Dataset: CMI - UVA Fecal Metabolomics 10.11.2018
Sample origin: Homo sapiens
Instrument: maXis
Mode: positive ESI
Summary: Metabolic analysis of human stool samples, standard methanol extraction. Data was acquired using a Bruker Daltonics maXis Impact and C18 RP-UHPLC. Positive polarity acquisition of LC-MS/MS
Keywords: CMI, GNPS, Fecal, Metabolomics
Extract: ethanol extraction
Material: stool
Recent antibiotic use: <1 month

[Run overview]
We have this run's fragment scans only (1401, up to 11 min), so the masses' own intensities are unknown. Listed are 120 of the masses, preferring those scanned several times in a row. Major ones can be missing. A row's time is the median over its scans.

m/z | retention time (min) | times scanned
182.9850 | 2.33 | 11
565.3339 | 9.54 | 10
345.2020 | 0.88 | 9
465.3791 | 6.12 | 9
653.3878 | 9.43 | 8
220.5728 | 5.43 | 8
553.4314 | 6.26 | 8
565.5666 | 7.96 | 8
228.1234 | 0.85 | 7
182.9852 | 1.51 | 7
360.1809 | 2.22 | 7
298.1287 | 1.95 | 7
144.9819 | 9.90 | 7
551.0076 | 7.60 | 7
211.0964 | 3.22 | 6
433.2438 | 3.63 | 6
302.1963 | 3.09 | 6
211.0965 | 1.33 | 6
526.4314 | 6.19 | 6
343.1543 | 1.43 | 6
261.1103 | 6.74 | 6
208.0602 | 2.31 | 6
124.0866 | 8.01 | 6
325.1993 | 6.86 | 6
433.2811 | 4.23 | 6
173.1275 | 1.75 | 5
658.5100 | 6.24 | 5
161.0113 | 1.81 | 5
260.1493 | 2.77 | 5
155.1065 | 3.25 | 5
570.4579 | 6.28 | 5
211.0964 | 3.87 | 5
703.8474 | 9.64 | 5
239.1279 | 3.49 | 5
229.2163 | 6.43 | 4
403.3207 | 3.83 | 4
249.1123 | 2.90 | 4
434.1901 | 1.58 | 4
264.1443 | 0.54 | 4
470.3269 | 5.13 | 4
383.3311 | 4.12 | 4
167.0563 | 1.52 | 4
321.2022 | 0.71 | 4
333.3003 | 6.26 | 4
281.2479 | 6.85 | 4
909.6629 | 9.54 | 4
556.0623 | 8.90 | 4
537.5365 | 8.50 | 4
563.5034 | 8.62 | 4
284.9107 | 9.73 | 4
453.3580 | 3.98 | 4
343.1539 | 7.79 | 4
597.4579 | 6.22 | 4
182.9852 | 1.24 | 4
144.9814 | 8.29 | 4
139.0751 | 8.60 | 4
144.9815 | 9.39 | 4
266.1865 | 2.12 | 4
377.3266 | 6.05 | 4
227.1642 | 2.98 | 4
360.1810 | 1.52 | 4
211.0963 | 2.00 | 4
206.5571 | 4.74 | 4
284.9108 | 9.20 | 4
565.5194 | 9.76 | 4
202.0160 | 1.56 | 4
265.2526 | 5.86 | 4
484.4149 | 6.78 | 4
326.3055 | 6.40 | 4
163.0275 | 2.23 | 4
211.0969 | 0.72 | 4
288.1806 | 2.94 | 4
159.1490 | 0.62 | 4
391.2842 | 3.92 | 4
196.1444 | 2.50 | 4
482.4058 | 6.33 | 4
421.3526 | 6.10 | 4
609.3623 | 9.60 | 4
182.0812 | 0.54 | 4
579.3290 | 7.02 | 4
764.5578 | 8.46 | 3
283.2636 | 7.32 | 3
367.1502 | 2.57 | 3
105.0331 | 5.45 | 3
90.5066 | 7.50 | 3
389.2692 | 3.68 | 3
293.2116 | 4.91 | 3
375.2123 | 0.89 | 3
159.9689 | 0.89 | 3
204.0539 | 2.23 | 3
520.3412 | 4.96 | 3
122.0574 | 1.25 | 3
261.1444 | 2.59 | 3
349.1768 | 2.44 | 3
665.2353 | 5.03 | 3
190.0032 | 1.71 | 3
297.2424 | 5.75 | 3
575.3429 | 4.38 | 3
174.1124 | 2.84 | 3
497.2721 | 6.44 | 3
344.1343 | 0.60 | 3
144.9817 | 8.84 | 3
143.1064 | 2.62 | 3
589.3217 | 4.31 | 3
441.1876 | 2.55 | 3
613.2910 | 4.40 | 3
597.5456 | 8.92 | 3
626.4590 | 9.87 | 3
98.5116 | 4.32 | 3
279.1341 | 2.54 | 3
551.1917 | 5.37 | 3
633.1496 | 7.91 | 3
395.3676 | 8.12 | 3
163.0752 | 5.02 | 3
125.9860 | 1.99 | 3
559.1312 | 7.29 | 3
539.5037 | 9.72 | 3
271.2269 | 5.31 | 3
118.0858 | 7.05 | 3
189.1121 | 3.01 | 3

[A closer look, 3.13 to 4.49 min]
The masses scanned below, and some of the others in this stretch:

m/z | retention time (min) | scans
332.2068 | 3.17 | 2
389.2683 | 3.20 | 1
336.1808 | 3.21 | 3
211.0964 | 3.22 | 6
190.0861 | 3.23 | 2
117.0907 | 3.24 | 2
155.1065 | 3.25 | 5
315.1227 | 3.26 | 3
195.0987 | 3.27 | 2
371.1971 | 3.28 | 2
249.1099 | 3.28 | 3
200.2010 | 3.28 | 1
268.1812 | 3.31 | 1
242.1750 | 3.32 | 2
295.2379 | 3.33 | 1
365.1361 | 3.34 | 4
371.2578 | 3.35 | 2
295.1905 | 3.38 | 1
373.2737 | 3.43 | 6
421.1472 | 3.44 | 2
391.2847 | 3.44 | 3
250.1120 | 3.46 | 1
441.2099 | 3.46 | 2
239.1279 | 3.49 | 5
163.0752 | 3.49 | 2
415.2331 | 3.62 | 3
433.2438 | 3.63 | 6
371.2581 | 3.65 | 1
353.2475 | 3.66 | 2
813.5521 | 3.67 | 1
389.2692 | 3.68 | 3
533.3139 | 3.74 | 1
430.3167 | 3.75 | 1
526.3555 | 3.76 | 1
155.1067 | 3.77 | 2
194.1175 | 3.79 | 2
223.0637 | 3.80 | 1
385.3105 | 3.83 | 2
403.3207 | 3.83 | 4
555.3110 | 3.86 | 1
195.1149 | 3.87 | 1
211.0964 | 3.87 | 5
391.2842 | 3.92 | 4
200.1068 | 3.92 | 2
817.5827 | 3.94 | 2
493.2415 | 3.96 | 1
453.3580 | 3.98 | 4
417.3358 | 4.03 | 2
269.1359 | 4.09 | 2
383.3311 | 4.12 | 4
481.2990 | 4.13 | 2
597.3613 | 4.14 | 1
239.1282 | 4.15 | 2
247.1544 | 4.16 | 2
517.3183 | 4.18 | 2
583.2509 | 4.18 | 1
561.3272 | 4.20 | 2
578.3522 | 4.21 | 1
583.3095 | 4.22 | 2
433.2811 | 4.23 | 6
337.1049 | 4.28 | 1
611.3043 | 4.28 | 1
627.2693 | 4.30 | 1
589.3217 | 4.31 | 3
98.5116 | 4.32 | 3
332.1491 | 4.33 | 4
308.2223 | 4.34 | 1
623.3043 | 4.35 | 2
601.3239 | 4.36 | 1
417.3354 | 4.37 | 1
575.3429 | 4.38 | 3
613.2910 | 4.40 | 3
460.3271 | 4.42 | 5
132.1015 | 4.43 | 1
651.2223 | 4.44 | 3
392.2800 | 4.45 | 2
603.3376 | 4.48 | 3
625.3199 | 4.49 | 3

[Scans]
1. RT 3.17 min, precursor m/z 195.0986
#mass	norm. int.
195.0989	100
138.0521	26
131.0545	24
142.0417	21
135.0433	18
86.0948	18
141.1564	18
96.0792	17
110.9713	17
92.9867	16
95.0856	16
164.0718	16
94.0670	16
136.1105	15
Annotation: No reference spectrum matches. No confident formula. By mass alone: 95.0856 C7H11+.

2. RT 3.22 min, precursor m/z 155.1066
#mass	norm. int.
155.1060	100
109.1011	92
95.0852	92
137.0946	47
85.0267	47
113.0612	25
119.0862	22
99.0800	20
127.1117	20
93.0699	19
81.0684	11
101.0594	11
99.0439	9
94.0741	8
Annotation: Likely formula C9H14O2 ([M+H]+, ion C9H15O2+). This scan alone may not settle the call. Confidence 0.93.
Assigned peaks: 93.0699 = C7H9+ (loss of C2H6O2) | 95.0852 = C7H11+ (loss of C2H4O2) | 99.0439 = C5H7O2+ (loss of C4H8) | 99.0800 = C6H11O+ (loss of C3H4O) | 101.0594 = C5H9O2+ (loss of C4H6) | 109.1011 = C8H13+ (loss of CH2O2) | 119.0862 = C9H11+ (loss of 2 H2O) | 127.1117 = C8H15O+ (loss of CO) | 155.1060 = precursor

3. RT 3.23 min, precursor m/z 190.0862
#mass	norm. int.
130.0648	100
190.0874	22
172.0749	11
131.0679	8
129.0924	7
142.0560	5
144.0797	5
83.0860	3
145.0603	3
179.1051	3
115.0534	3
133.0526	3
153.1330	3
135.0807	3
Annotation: Likely formula C11H11NO2 ([M+H]+, ion C11H12NO2+). Confidence 0.94. Class: Indoles and derivatives.
Assigned peaks: 130.0648 = C9H8N+ (loss of C2H4O2) | 144.0797 = C10H10N+ (loss of CH2O2) | 172.0749 = C11H10NO+ (loss of H2O) | 190.0874 = precursor
Candidates for C11H11NO2 [M+H]+, with the chance of each: Indole-3-propionic acid, O=C(O)CCc1c[nH]c2ccccc12 (0.26) | something else (0.74)

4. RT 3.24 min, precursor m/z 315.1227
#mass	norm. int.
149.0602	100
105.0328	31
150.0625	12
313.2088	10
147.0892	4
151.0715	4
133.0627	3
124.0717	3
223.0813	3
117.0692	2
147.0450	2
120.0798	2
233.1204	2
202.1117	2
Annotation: Tentatively Diethylene glycol dibenzoate, O=C(OCCOCCOC(=O)c1ccccc1)c1ccccc1 or a related isomer (C18H18O5, [M+H]+). This scan alone may not settle the call. Confidence 0.60.
Assigned peaks: 105.0328 = C7H5O+ | 149.0602 = C9H9O2+
Candidates for C18H18O5 [M+H]+, with the chance of each: Diethylene glycol dibenzoate, O=C(OCCOCCOC(=O)c1ccccc1)c1ccccc1 (0.39) | something else (0.61)

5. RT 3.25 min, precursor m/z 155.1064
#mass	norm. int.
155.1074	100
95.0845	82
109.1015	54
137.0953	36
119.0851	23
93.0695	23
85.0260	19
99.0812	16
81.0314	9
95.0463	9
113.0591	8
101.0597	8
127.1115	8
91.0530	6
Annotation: Likely formula C9H14O2 ([M+H]+, ion C9H15O2+). Confidence 0.92. Class: Lactones. This scan alone may not settle the call.
Assigned peaks: 93.0695 = C7H9+ (loss of C2H6O2) | 95.0845 = C7H11+ (loss of C2H4O2) | 99.0812 = C6H11O+ (loss of C3H4O) | 101.0597 = C5H9O2+ (loss of C4H6) | 109.1015 = C8H13+ (loss of CH2O2) | 113.0591 = C6H9O2+ (loss of C3H6) | 119.0851 = C9H11+ (loss of 2 H2O) | 127.1115 = C8H15O+ (loss of CO) | 137.0953 = C9H13O+ (loss of H2O) | 155.1074 = precursor
Candidates for C9H14O2 [M+H]+, with the chance of each: Octahydrocoumarin, trans-(-)-, O=C1CCC2CCCCC2O1 (0.30) | 5-pent-1-enyloxolan-2-one, CCCC=CC1CCC(=O)O1 (0.16) | 5-(3-methylbut-1-enyl)oxolan-2-one, CC(C)C=CC1CCC(=O)O1 (0.04) | 5-(2,2-dimethylcyclopropyl)oxolan-2-one, CC1(C)CC1C1CCC(=O)O1 (0.03) | something else (0.47)

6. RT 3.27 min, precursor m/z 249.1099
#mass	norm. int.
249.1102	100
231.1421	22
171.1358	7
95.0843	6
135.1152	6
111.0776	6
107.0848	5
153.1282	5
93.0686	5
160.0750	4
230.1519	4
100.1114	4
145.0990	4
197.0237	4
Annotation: Ion formula probably C12H18NaO4+. This scan alone may not settle the call.

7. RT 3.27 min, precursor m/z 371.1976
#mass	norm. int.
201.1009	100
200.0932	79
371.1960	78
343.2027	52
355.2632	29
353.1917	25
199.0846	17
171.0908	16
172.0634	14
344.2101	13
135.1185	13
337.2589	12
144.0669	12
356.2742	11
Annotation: Ion formula probably C21H27N2O4+. This scan alone may not settle the call.

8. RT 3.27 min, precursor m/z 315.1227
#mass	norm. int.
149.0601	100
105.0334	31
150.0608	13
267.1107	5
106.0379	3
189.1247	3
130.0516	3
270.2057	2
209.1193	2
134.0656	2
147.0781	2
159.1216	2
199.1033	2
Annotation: Tentatively Diethylene glycol dibenzoate, O=C(OCCOCCOC(=O)c1ccccc1)c1ccccc1 or a related isomer (C18H18O5, [M+H]+). This scan alone may not settle the call. Confidence 0.60.
Assigned peaks: 105.0334 = C7H5O+ | 149.0601 = C9H9O2+
Candidates for C18H18O5 [M+H]+, with the chance of each: Diethylene glycol dibenzoate, O=C(OCCOCCOC(=O)c1ccccc1)c1ccccc1 (0.39) | something else (0.61)

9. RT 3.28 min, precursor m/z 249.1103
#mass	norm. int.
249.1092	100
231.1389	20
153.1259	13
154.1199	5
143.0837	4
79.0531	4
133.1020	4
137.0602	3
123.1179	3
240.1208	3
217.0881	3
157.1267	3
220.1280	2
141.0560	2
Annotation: Ion formula probably C12H18NaO4+. This scan alone may not settle the call.

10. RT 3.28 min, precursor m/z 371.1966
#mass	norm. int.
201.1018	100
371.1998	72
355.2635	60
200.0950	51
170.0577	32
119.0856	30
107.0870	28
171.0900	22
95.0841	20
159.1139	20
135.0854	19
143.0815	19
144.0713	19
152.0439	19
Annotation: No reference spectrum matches. No confident formula. By mass alone: 143.0815 C6H11N2O2+, 119.0856 C9H11+.

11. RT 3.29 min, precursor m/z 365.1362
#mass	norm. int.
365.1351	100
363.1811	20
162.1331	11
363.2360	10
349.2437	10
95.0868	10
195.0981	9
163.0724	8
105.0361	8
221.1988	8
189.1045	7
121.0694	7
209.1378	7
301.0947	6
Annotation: Ion formula probably C20H22NaO5+.

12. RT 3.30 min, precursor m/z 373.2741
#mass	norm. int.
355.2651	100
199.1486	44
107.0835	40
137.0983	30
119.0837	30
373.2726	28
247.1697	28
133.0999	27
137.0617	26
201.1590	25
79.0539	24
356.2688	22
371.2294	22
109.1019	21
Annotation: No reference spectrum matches. No confident formula. By mass alone: 79.0539 C6H7+.

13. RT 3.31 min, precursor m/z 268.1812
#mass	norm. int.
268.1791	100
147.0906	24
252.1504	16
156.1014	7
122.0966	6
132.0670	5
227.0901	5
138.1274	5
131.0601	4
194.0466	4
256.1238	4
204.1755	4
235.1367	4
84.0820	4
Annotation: [M]+ of C17H22N3; best candidate, uncertain: Auramine, CN(C)c1ccc(C(N)=C2C=CC(=[N+](C)C)C=C2)cc1.

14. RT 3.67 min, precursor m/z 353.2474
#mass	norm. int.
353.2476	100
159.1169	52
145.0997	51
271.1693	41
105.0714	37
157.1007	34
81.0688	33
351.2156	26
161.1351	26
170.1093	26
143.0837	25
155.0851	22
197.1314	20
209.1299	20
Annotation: Ion formula C24H33O2+; adduct and structure open. Possibly formed in the source. Confidence 0.98.
Assigned peaks: 81.0688 = C6H9+ | 155.0851 = C12H11+ | 157.1007 = C12H13+ | 159.1169 = C12H15+ | 170.1093 = C13H14+• | 197.1314 = C15H17+ | 271.1693 = C18H23O2+ (loss of C6H10) | 353.2476 = precursor

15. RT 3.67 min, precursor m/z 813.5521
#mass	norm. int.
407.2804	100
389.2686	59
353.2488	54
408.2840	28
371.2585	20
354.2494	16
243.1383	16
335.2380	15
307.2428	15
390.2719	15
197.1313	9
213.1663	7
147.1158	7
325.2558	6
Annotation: Ion formula C48H77O10+; adduct and structure open.

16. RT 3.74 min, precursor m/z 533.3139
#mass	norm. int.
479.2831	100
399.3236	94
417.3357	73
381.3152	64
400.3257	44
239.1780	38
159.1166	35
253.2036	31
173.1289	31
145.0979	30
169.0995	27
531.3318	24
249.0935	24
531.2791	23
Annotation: Likely formula C27H48O8S ([M+H]+, ion C27H49O8S+).

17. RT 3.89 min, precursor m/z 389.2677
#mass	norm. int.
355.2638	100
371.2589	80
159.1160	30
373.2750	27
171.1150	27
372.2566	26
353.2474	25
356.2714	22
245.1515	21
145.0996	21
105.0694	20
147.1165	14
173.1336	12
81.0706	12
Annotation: Ion formula C24H37O4+; adduct and structure open.

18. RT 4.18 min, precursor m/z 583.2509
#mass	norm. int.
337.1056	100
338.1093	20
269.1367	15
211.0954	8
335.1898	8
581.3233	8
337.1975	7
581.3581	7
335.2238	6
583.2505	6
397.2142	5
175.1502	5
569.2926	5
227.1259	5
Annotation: Ion formula probably C30H40NaO10+. Confidence 0.59.
Assigned peaks: 211.0954 = C11H15O4+ | 227.1259 = C10H20NaO4+ | 337.1056 = C20H17O5+ | 337.1975 = C17H30NaO5+ | 397.2142 = C26H30NaO2+ | 583.2505 = precursor

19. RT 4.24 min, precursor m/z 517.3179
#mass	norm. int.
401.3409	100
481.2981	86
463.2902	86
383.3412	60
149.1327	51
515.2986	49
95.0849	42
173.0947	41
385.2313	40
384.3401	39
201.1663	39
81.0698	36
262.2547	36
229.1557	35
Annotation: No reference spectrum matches. No confident formula. By mass alone: 149.1327 C11H17+, 95.0849 C7H11+, 81.0698 C6H9+.

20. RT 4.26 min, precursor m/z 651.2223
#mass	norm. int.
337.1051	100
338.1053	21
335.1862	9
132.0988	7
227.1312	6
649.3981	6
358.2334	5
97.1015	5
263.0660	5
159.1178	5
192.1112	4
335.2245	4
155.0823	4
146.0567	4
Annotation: Ion formula probably C36H36NaO10+. This scan alone may not settle the call. Confidence 0.64.
Assigned peaks: 97.1015 = C7H13+ | 337.1051 = C18H18NaO5+

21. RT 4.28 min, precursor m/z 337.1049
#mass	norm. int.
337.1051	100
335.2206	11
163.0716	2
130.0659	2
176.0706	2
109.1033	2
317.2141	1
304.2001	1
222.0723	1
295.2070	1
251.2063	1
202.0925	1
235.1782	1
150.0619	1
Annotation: Ion formula probably C18H18NaO5+. Another ion of the same compound would help confirm this.

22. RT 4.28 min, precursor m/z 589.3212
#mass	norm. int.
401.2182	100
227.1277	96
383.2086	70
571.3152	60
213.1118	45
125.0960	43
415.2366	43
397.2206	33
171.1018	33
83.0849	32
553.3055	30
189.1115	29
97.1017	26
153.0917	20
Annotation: Ion formula C29H49O12+; adduct and structure open. Confidence 0.99. Class: Glycerolipids.
Assigned peaks: 83.0849 = C6H11+ | 97.1017 = C7H13+ | 125.0960 = C8H13O+ | 153.0917 = C9H13O2+ | 171.1018 = C9H15O3+ | 189.1115 = C9H17O4+ | 213.1118 = C11H17O4+ | 227.1277 = C12H19O4+ | 397.2206 = C21H33O7+

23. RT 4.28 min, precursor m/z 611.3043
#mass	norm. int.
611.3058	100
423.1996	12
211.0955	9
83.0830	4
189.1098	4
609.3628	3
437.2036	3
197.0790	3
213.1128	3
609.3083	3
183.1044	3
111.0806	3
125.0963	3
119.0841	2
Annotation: Ion formula probably C29H48NaO12+. Another ion of the same compound would help confirm this.

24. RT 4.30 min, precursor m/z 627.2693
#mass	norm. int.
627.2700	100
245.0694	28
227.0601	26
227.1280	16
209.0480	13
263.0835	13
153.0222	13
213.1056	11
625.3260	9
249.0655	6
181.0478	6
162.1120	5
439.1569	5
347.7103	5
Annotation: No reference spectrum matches. No confident formula. By mass alone: 162.1120 C7H16NO3+.

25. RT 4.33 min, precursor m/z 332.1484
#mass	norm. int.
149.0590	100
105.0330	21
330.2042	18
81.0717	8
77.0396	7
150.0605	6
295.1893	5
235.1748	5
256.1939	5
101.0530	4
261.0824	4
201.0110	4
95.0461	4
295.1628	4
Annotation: Ion formula C18H22NO5+; adduct and structure open. This scan alone may not settle the call. Confidence 0.92.
Assigned peaks: 105.0330 = C7H5O+ | 149.0590 = C9H9O2+

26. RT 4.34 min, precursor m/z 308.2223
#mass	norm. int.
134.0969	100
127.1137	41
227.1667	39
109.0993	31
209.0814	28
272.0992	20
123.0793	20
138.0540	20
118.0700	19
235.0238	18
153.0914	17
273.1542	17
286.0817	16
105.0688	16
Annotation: Likely formula C18H29NO3 ([M+H]+, ion C18H30NO3+). Some main peaks are unassigned, so the spectrum may be mixed.

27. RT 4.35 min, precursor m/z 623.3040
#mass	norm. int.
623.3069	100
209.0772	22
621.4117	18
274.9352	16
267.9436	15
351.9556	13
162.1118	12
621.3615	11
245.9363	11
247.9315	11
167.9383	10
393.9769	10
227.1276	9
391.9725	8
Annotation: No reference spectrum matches. No confident formula. By mass alone: 162.1118 C7H16NO3+.

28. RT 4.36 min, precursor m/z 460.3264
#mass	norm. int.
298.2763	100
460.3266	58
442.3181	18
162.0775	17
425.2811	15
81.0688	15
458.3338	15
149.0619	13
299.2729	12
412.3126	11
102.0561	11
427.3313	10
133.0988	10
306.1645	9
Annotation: Ion formula probably C24H46NO7+.

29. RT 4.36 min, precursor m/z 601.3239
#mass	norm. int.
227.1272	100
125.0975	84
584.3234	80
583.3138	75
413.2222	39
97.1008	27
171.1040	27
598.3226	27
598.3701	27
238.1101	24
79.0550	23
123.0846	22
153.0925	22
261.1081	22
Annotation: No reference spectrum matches. No confident formula. Losses from the precursor: H2O to 583.3138. By mass alone: 97.1008 C7H13+.

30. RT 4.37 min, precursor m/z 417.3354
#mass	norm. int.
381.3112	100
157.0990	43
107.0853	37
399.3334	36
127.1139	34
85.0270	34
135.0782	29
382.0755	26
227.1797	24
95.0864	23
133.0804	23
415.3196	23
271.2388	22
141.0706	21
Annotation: Ion formula probably C27H45O3+. This scan alone may not settle the call. Some main peaks are unassigned, so the spectrum may be mixed.

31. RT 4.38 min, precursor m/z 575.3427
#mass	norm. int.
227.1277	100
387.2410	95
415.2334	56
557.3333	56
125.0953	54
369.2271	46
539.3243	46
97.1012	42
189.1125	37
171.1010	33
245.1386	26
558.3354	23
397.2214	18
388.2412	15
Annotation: Ion formula probably C29H51O11+.
Assigned peaks: 97.1012 = C7H13+ | 125.0953 = C8H13O+ | 171.1010 = C9H15O3+ | 189.1125 = C9H17O4+ | 227.1277 = C12H19O4+ | 245.1386 = C12H21O5+ | 369.2271 = C20H33O6+ | 397.2214 = C21H33O7+ | 415.2334 = C21H35O8+

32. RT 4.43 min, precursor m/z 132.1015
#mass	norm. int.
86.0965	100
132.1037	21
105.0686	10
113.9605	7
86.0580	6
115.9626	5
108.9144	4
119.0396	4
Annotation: Tentatively Leucine, CC(C)CC(N)C(=O)O or a related isomer (C6H13NO2, [M+H]+). Confidence 0.59. Class: Carboxylic acids and derivatives.
Assigned peaks: 86.0965 = C5H12N+ (loss of CH2O2)

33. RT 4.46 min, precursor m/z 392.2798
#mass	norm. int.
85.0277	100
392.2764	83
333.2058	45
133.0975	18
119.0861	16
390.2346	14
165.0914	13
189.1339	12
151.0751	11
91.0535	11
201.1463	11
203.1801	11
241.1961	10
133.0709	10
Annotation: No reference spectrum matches. No confident formula. Losses from the precursor: C3H9N to 333.2058. By mass alone: 151.0751 C9H11O2+, 133.0975 C5H13N2O2+.

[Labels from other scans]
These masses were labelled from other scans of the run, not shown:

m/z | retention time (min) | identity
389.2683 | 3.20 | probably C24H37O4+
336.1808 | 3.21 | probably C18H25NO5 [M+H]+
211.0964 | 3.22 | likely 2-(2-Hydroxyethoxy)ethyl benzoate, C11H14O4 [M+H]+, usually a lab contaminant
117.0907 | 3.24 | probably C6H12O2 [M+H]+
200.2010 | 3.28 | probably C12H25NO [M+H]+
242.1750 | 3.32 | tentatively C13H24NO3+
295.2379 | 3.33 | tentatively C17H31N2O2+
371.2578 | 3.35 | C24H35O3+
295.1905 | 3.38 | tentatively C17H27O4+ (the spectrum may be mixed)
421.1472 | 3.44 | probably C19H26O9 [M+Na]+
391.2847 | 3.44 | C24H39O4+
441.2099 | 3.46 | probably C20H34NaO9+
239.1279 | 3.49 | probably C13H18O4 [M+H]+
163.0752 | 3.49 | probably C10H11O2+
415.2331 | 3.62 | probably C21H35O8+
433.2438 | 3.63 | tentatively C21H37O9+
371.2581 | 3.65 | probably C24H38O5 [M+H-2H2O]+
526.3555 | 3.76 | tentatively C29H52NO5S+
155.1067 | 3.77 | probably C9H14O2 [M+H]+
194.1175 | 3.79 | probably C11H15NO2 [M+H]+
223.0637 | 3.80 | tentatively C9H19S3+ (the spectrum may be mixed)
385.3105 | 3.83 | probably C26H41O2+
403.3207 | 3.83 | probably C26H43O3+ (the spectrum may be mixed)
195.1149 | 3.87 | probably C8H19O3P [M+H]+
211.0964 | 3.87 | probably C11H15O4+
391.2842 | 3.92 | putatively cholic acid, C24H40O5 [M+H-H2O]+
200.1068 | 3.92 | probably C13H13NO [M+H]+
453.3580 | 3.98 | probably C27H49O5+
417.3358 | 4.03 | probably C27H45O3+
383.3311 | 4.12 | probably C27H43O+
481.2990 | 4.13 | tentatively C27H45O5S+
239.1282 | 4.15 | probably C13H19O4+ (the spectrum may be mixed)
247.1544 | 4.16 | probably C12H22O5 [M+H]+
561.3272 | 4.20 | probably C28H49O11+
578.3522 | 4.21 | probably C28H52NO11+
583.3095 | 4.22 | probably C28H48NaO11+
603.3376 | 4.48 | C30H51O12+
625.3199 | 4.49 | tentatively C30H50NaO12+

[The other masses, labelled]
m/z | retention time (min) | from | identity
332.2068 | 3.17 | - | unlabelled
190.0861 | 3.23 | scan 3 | probably C11H11NO2 [M+H]+
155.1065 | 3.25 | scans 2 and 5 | probably C9H14O2 [M+H]+
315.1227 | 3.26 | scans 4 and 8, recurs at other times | tentatively Diethylene glycol dibenzoate or an isomer, C18H18O5 [M+H]+, usually a lab contaminant (perhaps background, or a peak's tail)
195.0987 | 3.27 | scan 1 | unlabelled
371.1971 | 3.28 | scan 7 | tentatively C21H27N2O4+
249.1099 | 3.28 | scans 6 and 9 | tentatively C12H18NaO4+
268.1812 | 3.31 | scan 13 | tentatively Auramine, C17H22N3 [M]+, usually a lab contaminant
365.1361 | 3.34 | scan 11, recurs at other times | tentatively C20H22NaO5+ (perhaps background, or a peak's tail)
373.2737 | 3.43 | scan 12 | unlabelled
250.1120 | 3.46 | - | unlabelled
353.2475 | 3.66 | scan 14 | C24H33O2+
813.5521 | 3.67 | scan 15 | probably C48H77O10+
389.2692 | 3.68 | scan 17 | probably C24H37O4+
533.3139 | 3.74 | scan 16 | probably C27H48O8S [M+H]+
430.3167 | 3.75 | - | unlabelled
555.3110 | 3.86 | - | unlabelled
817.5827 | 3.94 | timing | probably [2M+H]+ of the molecule that gives 391.2842 (putatively cholic acid)
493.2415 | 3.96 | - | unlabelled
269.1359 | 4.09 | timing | probably [M+Na]+ of the molecule that gives 247.1544 (C12H22O5)
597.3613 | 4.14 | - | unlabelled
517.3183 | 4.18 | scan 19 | unlabelled
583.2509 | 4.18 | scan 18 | tentatively C30H40NaO10+
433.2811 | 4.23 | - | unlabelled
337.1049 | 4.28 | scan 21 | tentatively C18H18NaO5+
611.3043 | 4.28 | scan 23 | tentatively C29H48NaO12+
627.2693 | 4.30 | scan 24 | unlabelled
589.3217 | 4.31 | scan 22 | C29H49O12+
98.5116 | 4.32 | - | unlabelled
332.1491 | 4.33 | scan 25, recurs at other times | probably C18H22NO5+ (perhaps background, or a peak's tail)
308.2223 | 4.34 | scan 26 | probably C18H29NO3 [M+H]+ (the spectrum may be mixed)
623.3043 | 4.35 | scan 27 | unlabelled
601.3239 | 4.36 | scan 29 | unlabelled
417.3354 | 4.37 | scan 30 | tentatively C27H45O3+ (the spectrum may be mixed)
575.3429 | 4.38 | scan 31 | tentatively C29H51O11+
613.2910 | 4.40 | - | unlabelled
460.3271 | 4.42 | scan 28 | tentatively C24H46NO7+
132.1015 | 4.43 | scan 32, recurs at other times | tentatively Leucine or an isomer, C6H13NO2 [M+H]+ (perhaps background, or a peak's tail)
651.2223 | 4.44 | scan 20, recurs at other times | tentatively C36H36NaO10+ (perhaps background, or a peak's tail)
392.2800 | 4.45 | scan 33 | unlabelled

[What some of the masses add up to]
- At 3.92 min, 2 masses probably come from one molecule, putatively cholic acid (C24H40O5): 391.2842 [M+H-H2O]+ and 817.5827 [2M+H]+.
- At 4.16 min, 2 masses probably come from one molecule, C12H22O5: 247.1544 [M+H]+ and 269.1359 [M+Na]+.